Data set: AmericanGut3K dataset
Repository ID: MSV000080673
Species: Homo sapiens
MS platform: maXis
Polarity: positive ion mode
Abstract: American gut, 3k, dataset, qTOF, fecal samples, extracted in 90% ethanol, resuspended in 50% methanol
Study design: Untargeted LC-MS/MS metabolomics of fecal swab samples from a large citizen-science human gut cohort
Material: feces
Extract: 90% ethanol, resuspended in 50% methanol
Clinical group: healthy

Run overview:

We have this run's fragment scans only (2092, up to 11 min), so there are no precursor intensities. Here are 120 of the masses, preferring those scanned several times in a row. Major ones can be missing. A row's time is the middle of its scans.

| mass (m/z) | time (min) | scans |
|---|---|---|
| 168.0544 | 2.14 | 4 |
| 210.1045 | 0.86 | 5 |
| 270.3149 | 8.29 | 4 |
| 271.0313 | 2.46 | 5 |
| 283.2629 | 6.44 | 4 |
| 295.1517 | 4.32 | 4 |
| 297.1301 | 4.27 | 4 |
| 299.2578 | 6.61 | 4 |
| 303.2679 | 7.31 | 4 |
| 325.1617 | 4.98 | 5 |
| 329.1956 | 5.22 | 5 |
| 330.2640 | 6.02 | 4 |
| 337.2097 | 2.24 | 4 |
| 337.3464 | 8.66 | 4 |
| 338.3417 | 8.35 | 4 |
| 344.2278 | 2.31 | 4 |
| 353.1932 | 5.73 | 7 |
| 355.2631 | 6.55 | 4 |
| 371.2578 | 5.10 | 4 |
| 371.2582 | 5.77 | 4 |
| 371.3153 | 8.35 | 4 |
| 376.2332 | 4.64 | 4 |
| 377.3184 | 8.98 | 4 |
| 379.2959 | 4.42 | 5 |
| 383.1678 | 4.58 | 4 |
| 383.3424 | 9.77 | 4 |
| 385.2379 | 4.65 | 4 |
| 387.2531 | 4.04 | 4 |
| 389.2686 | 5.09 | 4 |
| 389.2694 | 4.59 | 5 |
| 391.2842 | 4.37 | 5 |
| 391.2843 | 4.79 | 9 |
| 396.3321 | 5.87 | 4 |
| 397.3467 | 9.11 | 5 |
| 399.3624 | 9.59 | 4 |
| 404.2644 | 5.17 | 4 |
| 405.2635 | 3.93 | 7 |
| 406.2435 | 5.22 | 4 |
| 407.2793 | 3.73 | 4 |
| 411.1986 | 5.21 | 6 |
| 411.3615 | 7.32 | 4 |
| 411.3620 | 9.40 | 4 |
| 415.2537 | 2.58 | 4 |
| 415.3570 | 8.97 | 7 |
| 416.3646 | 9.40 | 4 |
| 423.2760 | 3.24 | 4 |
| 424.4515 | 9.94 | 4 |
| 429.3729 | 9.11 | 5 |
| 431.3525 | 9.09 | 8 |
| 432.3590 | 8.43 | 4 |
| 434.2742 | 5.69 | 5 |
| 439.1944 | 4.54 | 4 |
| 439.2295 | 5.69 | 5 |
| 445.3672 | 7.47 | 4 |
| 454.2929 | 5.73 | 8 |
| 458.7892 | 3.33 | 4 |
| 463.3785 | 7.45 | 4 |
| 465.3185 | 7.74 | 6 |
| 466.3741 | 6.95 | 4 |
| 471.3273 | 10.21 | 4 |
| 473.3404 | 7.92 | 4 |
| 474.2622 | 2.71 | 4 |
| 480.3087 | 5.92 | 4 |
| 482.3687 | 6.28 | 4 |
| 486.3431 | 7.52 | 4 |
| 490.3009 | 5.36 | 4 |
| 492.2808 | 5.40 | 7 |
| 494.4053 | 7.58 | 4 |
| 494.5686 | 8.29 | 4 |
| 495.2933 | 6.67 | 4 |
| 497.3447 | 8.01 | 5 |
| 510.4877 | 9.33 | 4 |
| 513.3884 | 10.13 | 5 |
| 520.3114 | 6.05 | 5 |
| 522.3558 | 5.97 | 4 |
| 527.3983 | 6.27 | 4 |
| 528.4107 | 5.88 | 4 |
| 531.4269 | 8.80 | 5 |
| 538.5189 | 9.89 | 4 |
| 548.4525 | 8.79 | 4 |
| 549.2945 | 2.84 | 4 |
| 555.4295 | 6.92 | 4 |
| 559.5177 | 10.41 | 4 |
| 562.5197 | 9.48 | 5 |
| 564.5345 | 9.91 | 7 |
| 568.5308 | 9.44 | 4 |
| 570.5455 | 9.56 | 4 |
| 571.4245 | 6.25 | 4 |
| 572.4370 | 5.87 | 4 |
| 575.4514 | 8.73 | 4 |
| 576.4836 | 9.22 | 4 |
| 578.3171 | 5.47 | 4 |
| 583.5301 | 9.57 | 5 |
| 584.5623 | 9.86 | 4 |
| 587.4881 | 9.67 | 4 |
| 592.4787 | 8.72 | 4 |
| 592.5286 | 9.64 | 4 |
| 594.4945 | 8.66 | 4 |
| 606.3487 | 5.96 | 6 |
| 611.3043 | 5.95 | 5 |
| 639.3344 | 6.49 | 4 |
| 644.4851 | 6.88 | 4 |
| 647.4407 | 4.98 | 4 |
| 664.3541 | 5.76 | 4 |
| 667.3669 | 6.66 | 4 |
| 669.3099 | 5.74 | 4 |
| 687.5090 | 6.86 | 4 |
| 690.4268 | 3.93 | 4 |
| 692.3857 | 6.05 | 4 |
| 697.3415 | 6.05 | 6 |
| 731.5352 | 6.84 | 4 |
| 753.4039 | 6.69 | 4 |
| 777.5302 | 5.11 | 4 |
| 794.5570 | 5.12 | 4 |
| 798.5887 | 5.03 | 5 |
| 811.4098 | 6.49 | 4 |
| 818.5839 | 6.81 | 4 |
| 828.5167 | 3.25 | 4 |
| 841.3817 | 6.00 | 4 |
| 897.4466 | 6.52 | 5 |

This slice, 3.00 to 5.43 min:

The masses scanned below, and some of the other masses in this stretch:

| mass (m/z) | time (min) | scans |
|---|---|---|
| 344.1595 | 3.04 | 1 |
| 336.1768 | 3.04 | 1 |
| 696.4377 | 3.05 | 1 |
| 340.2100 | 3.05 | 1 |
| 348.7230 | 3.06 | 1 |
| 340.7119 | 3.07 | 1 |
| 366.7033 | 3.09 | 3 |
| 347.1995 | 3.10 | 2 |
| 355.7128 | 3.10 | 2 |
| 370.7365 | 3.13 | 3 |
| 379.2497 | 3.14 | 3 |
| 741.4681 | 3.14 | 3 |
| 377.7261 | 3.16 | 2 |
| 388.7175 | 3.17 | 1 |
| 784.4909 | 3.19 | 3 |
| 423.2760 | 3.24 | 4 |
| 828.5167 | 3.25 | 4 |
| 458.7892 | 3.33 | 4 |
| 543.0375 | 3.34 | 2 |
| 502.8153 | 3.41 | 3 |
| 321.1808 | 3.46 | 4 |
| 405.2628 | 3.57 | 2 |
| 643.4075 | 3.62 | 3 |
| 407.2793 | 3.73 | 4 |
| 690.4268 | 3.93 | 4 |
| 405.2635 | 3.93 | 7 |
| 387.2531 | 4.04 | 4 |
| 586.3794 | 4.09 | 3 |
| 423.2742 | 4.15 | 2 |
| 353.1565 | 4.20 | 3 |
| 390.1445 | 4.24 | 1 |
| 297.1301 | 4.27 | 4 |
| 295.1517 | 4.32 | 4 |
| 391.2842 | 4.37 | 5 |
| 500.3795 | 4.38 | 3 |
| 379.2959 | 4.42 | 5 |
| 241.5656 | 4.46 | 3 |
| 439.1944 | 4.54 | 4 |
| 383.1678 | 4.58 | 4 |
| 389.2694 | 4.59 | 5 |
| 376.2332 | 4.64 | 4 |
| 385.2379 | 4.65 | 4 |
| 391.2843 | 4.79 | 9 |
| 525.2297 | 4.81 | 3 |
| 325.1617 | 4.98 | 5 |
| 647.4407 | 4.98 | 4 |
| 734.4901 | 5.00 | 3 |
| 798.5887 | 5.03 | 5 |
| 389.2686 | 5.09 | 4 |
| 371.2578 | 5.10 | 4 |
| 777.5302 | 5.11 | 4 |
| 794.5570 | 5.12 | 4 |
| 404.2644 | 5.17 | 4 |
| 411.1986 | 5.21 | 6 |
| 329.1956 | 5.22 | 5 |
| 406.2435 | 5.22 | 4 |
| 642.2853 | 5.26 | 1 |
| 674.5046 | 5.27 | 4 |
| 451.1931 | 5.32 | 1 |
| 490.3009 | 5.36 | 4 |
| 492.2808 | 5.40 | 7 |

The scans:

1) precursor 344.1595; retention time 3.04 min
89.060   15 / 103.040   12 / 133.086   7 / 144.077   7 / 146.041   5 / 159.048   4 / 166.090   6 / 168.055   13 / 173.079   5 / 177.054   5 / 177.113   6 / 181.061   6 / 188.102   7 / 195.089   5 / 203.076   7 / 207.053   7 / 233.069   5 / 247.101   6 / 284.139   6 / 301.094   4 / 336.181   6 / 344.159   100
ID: Losses from the precursor: C2H4O2 to 284.139. Low-mass fragments fit 144.077 C5H10N3O2+, 133.086 C6H13O3+, 89.060 C4H9O2+. Commonly read as 133.086 (polyethylene glycol unit), 89.060 (polyethylene glycol unit), though other structures fit.

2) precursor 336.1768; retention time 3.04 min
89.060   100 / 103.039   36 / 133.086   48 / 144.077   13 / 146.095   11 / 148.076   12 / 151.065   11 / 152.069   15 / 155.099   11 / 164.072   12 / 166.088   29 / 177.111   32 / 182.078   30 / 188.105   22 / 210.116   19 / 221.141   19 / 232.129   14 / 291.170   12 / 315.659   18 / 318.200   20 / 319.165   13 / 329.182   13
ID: Low-mass fragments fit 133.086 C6H13O3+, 103.039 C4H7O3+, 89.060 C4H9O2+. Commonly read as 133.086 (polyethylene glycol unit), 89.060 (polyethylene glycol unit), though other structures fit.

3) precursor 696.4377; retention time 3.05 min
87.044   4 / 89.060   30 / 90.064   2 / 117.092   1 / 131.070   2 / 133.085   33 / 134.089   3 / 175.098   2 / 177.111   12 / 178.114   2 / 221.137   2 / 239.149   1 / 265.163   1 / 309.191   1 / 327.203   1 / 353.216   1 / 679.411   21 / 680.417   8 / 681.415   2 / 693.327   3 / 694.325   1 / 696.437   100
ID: Likely HO-PEG15-OH, OCCOCCOCCOCCOCCOCCOCCOCCOCCOCCOCCOCCOCCOCCOCCO (C30H62O16, [M+NH4]+).
Chance of each structure for C30H62O16 [M+NH4]+: HO-PEG15-OH, OCCOCCOCCOCCOCCOCCOCCOCCOCCOCCOCCOCCOCCOCCOCCO, p=76%; other, p=24%

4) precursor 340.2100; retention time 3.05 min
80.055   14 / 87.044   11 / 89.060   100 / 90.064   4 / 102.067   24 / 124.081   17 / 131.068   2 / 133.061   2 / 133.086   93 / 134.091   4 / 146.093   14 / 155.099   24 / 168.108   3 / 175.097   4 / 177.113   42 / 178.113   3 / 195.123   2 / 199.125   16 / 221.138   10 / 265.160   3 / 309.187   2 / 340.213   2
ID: Tentative formulas, best first: C18H30NO5+ 0.17. Low-mass fragments fit 89.060 C4H9O2+, 87.044 C4H7O2+. Commonly read as 89.060 (polyethylene glycol unit), though other structures fit.

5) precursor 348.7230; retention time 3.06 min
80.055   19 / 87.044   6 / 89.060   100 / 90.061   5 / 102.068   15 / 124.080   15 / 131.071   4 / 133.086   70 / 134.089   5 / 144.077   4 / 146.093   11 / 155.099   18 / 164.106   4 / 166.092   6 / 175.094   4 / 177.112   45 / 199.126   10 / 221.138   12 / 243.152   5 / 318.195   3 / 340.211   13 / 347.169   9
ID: Low-mass fragments fit 133.086 C6H13O3+, 89.060 C4H9O2+, 87.044 C4H7O2+. Commonly read as 133.086 (polyethylene glycol unit), 89.060 (polyethylene glycol unit), though other structures fit.

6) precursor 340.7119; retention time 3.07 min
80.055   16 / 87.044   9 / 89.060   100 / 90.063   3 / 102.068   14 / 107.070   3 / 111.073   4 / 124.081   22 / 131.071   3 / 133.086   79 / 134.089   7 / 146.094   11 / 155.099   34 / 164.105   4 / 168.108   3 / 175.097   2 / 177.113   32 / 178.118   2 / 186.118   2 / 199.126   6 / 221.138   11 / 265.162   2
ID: Low-mass fragments fit 89.060 C4H9O2+, 87.044 C4H7O2+. Commonly read as 89.060 (polyethylene glycol unit), though other structures fit.

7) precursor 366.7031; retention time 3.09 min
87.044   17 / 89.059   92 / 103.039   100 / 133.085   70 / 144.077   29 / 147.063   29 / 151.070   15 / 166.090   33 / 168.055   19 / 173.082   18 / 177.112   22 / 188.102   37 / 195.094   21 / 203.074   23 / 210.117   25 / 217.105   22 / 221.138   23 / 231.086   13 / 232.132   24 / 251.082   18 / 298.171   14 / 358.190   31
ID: Low-mass fragments fit 103.039 C4H7O3+, 89.059 C4H9O2+, 87.044 C4H7O2+. Commonly read as 89.059 (polyethylene glycol unit), though other structures fit.

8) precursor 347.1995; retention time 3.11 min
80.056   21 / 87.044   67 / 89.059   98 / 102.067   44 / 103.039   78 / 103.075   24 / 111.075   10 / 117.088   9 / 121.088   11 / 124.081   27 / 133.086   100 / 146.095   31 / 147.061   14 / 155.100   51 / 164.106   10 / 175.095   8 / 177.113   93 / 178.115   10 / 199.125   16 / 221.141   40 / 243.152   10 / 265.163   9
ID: Reads as magnesium adduct ion (MgC18H31N2OS+).

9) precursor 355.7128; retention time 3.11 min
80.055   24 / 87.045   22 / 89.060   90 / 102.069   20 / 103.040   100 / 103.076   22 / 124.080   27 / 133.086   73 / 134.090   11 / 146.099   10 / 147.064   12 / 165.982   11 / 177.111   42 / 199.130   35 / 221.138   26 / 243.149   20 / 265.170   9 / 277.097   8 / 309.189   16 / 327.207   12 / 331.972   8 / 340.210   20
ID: Low-mass fragments fit 133.086 C6H13O3+, 103.076 C5H11O2+, 89.060 C4H9O2+, 87.045 C4H7O2+. Commonly read as 133.086 (polyethylene glycol unit), 89.060 (polyethylene glycol unit), though other structures fit.

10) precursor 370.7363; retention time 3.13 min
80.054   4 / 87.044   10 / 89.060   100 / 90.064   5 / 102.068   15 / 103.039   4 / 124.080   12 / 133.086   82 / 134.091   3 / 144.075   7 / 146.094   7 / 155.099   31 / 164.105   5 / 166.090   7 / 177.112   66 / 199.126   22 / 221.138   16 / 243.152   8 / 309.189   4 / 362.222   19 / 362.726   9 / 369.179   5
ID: Low-mass fragments fit 89.060 C4H9O2+, 87.044 C4H7O2+. Commonly read as 89.060 (polyethylene glycol unit), though other structures fit.

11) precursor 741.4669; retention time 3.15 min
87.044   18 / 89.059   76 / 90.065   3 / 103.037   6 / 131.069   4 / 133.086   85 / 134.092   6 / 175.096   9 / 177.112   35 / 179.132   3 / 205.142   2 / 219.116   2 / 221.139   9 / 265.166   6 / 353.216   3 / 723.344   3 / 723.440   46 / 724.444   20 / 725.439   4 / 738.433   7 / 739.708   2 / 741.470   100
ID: Low-mass fragments fit 133.086 C6H13O3+, 89.059 C4H9O2+, 87.044 C4H7O2+. Commonly read as 133.086 (polyethylene glycol unit), 89.059 (polyethylene glycol unit), though other structures fit.

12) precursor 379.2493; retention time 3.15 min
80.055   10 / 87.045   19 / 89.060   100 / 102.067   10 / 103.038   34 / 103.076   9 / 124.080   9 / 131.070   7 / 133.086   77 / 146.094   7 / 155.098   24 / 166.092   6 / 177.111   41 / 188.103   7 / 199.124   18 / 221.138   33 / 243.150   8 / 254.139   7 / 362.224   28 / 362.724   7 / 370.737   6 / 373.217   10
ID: Best ion formula, uncertain: C22H35O5+. A better scan would help confirm this.

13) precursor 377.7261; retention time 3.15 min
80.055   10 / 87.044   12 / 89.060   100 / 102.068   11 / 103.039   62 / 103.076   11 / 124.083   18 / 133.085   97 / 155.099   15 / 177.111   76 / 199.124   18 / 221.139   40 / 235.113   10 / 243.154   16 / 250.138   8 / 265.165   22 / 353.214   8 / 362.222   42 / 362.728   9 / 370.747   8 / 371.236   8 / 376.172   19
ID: Low-mass fragments fit 103.039 C4H7O3+, 89.060 C4H9O2+, 87.044 C4H7O2+. Commonly read as 89.060 (polyethylene glycol unit), though other structures fit.

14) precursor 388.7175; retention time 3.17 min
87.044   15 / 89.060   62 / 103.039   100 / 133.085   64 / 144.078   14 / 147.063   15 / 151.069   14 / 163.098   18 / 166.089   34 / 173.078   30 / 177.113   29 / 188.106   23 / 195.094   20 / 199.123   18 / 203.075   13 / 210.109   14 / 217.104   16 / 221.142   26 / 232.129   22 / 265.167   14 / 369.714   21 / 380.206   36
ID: Low-mass fragments fit 103.039 C4H7O3+, 89.060 C4H9O2+, 87.044 C4H7O2+. Commonly read as 89.060 (polyethylene glycol unit), though other structures fit.

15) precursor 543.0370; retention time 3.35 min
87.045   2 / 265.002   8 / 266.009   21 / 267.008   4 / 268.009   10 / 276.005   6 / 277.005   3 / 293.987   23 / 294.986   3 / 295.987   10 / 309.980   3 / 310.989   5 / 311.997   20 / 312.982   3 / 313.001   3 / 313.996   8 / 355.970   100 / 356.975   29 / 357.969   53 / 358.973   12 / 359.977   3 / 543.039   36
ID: Tentative formulas, best first: C20H19N2O12S2+ 0.14.

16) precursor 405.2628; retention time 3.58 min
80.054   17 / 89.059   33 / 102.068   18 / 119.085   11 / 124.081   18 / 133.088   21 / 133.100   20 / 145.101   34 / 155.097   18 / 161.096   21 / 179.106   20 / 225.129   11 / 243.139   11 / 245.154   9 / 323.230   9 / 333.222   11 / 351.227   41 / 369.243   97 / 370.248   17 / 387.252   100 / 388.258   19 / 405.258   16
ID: The ion is C24H37O5+. Class: Steroids and steroid derivatives.
Chance of each structure for C24H36O5 [M+H]+: 2beta,3beta-Dihydroxy-6-oxo-5alpha-chol-7-en-24-oic acid, CC(CCC(=O)O)C1CCC2C3=CC(=O)C4CC(O)C(O)CC4(C)C3CCC21C, p=14%; 3alpha-Hydroxy-1,7-dioxo-5beta-cholan-24-oic Acid, CC(CCC(=O)O)C1CCC2C3C(=O)CC4CC(O)CC(=O)C4(C)C3CCC12C, p=8%; 6,7-diketolithocholic acid, CC(CCC(=O)O)C1CCC2C3C(=O)C(=O)C4CC(O)CCC4(C)C3CCC12C, p=7%; 3alpha-Hydroxy-11,12-dioxo-5beta-cholan-24-oic Acid, CC(CCC(=O)O)C1CCC2C3CCC4CC(O)CCC4(C)C3C(=O)C(=O)C12C, p=4%; other, p=67%

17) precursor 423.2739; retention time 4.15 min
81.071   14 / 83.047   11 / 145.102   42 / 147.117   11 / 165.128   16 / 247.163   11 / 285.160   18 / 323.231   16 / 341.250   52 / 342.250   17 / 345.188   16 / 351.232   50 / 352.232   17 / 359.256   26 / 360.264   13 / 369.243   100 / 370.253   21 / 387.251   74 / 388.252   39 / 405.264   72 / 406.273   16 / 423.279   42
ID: Ion C24H39O6+, likely [M+H]+ of C24H38O6; structure open.

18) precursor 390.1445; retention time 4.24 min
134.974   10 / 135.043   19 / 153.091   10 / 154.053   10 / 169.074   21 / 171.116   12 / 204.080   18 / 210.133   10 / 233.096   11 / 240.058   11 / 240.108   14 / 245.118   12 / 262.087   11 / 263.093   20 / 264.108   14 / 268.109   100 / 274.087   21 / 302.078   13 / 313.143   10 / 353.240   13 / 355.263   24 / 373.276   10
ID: [M+H]+ of C22H19N3O4; a weak lead is Tadalafil, CN1CC(=O)N2C(Cc3c([nH]c4ccccc34)C2c2ccc3c(c2)OCO3)C1=O or something close to it.

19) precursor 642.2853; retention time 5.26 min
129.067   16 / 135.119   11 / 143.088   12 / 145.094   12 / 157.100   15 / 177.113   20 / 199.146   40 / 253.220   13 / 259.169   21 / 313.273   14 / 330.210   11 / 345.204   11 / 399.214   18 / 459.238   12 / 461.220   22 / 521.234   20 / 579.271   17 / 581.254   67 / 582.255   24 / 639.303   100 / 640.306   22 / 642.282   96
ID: Low-mass fragments fit 157.100 C12H13+.

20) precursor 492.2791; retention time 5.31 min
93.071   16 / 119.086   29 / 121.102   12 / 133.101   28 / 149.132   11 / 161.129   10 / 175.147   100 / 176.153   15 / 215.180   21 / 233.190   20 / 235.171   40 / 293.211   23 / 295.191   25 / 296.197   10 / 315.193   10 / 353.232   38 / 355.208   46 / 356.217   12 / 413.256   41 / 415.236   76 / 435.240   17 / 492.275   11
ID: Ion C23H42NO10+, likely [M+NH4]+ of C23H38O10; structure open.

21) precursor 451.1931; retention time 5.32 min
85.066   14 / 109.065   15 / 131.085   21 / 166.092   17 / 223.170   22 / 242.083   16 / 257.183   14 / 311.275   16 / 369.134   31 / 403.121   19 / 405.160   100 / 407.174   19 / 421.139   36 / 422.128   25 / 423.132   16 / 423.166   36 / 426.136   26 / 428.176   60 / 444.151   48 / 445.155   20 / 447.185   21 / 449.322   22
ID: Low-mass fragments fit 131.085 C10H11+, 109.065 C7H9O+.

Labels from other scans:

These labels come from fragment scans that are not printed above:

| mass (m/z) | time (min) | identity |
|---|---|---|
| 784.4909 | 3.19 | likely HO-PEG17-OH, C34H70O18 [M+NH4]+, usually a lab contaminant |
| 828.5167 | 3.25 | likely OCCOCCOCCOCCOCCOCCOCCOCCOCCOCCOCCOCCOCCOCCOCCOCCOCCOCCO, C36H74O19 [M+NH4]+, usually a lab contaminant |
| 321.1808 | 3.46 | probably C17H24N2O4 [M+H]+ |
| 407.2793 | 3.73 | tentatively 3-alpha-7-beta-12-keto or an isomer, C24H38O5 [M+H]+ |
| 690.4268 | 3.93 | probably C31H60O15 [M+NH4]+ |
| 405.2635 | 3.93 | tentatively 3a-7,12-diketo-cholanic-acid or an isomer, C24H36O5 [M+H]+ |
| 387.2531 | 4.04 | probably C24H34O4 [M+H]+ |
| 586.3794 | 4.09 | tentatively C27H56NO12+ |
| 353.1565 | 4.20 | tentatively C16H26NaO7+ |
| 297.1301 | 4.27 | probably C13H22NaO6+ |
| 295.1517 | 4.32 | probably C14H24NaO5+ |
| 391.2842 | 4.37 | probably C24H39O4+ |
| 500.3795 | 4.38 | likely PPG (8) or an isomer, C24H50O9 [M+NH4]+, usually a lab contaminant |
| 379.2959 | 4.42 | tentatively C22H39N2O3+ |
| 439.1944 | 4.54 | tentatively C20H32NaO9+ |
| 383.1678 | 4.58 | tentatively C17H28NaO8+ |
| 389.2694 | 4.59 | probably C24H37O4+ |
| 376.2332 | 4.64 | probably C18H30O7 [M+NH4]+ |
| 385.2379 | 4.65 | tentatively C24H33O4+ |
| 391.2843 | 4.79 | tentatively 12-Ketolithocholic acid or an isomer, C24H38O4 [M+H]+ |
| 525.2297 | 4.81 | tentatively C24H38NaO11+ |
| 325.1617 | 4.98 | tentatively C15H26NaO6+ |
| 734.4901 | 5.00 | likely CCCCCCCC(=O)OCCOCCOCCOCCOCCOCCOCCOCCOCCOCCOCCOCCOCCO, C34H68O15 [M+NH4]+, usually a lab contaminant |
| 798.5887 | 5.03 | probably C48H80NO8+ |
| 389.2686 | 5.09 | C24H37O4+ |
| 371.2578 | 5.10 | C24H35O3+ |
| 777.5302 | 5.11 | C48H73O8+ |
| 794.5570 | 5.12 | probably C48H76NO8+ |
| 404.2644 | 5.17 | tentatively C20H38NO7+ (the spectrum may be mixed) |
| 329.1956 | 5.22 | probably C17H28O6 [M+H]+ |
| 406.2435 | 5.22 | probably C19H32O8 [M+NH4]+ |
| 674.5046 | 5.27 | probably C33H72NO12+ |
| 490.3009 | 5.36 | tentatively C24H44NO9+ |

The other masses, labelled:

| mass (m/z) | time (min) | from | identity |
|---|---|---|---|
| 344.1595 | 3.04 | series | probably an ethoxylated polymer, in a series 44.026 Da apart in neutral mass |
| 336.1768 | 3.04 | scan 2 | unassigned |
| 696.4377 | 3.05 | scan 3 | likely HO-PEG15-OH, C30H62O16 [M+NH4]+, usually a lab contaminant |
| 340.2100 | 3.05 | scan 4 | unassigned |
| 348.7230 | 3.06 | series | probably an ethoxylated polymer, in a series 44.026 Da apart in neutral mass |
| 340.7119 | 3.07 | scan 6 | unassigned |
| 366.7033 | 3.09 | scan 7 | unassigned |
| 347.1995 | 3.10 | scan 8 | probably a magnesium adduct ion |
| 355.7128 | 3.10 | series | probably an ethoxylated polymer, in a series 44.026 Da apart in neutral mass |
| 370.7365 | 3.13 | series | probably an ethoxylated polymer, in a series 44.026 Da apart in neutral mass |
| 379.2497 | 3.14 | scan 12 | tentatively C22H35O5+, in a PEG-type series, so probably a contaminant |
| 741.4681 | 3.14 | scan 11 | unassigned |
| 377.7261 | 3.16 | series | probably an ethoxylated polymer, in a series 44.026 Da apart in neutral mass |
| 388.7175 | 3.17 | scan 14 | unassigned |
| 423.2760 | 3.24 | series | probably an ethoxylated polymer, in a series 44.026 Da apart in neutral mass |
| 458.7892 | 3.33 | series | probably an ethoxylated polymer, in a series 44.026 Da apart in neutral mass |
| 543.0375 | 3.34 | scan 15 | unassigned |
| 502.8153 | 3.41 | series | probably an ethoxylated polymer, in a series 44.026 Da apart in neutral mass |
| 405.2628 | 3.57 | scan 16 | C24H37O5+ |
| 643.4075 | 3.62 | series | probably an ethoxylated polymer, in a series 44.026 Da apart in neutral mass |
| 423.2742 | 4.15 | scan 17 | probably C24H38O6 [M+H]+ |
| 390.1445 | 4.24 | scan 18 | tentatively Tadalafil or an isomer, C22H19N3O4 [M+H]+ |
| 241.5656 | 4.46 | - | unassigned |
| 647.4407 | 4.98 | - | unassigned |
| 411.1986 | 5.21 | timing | probably [M+Na]+ of the molecule that gives 406.2435 (C19H32O8) |
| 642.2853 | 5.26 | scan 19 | unassigned |
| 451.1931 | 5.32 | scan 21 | unassigned |
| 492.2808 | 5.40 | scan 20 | probably C23H38O10 [M+NH4]+ |

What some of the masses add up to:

- At 5.22 min, 2 masses probably come from one molecule, C19H32O8: 406.2435 [M+NH4]+ and 411.1986 [M+Na]+.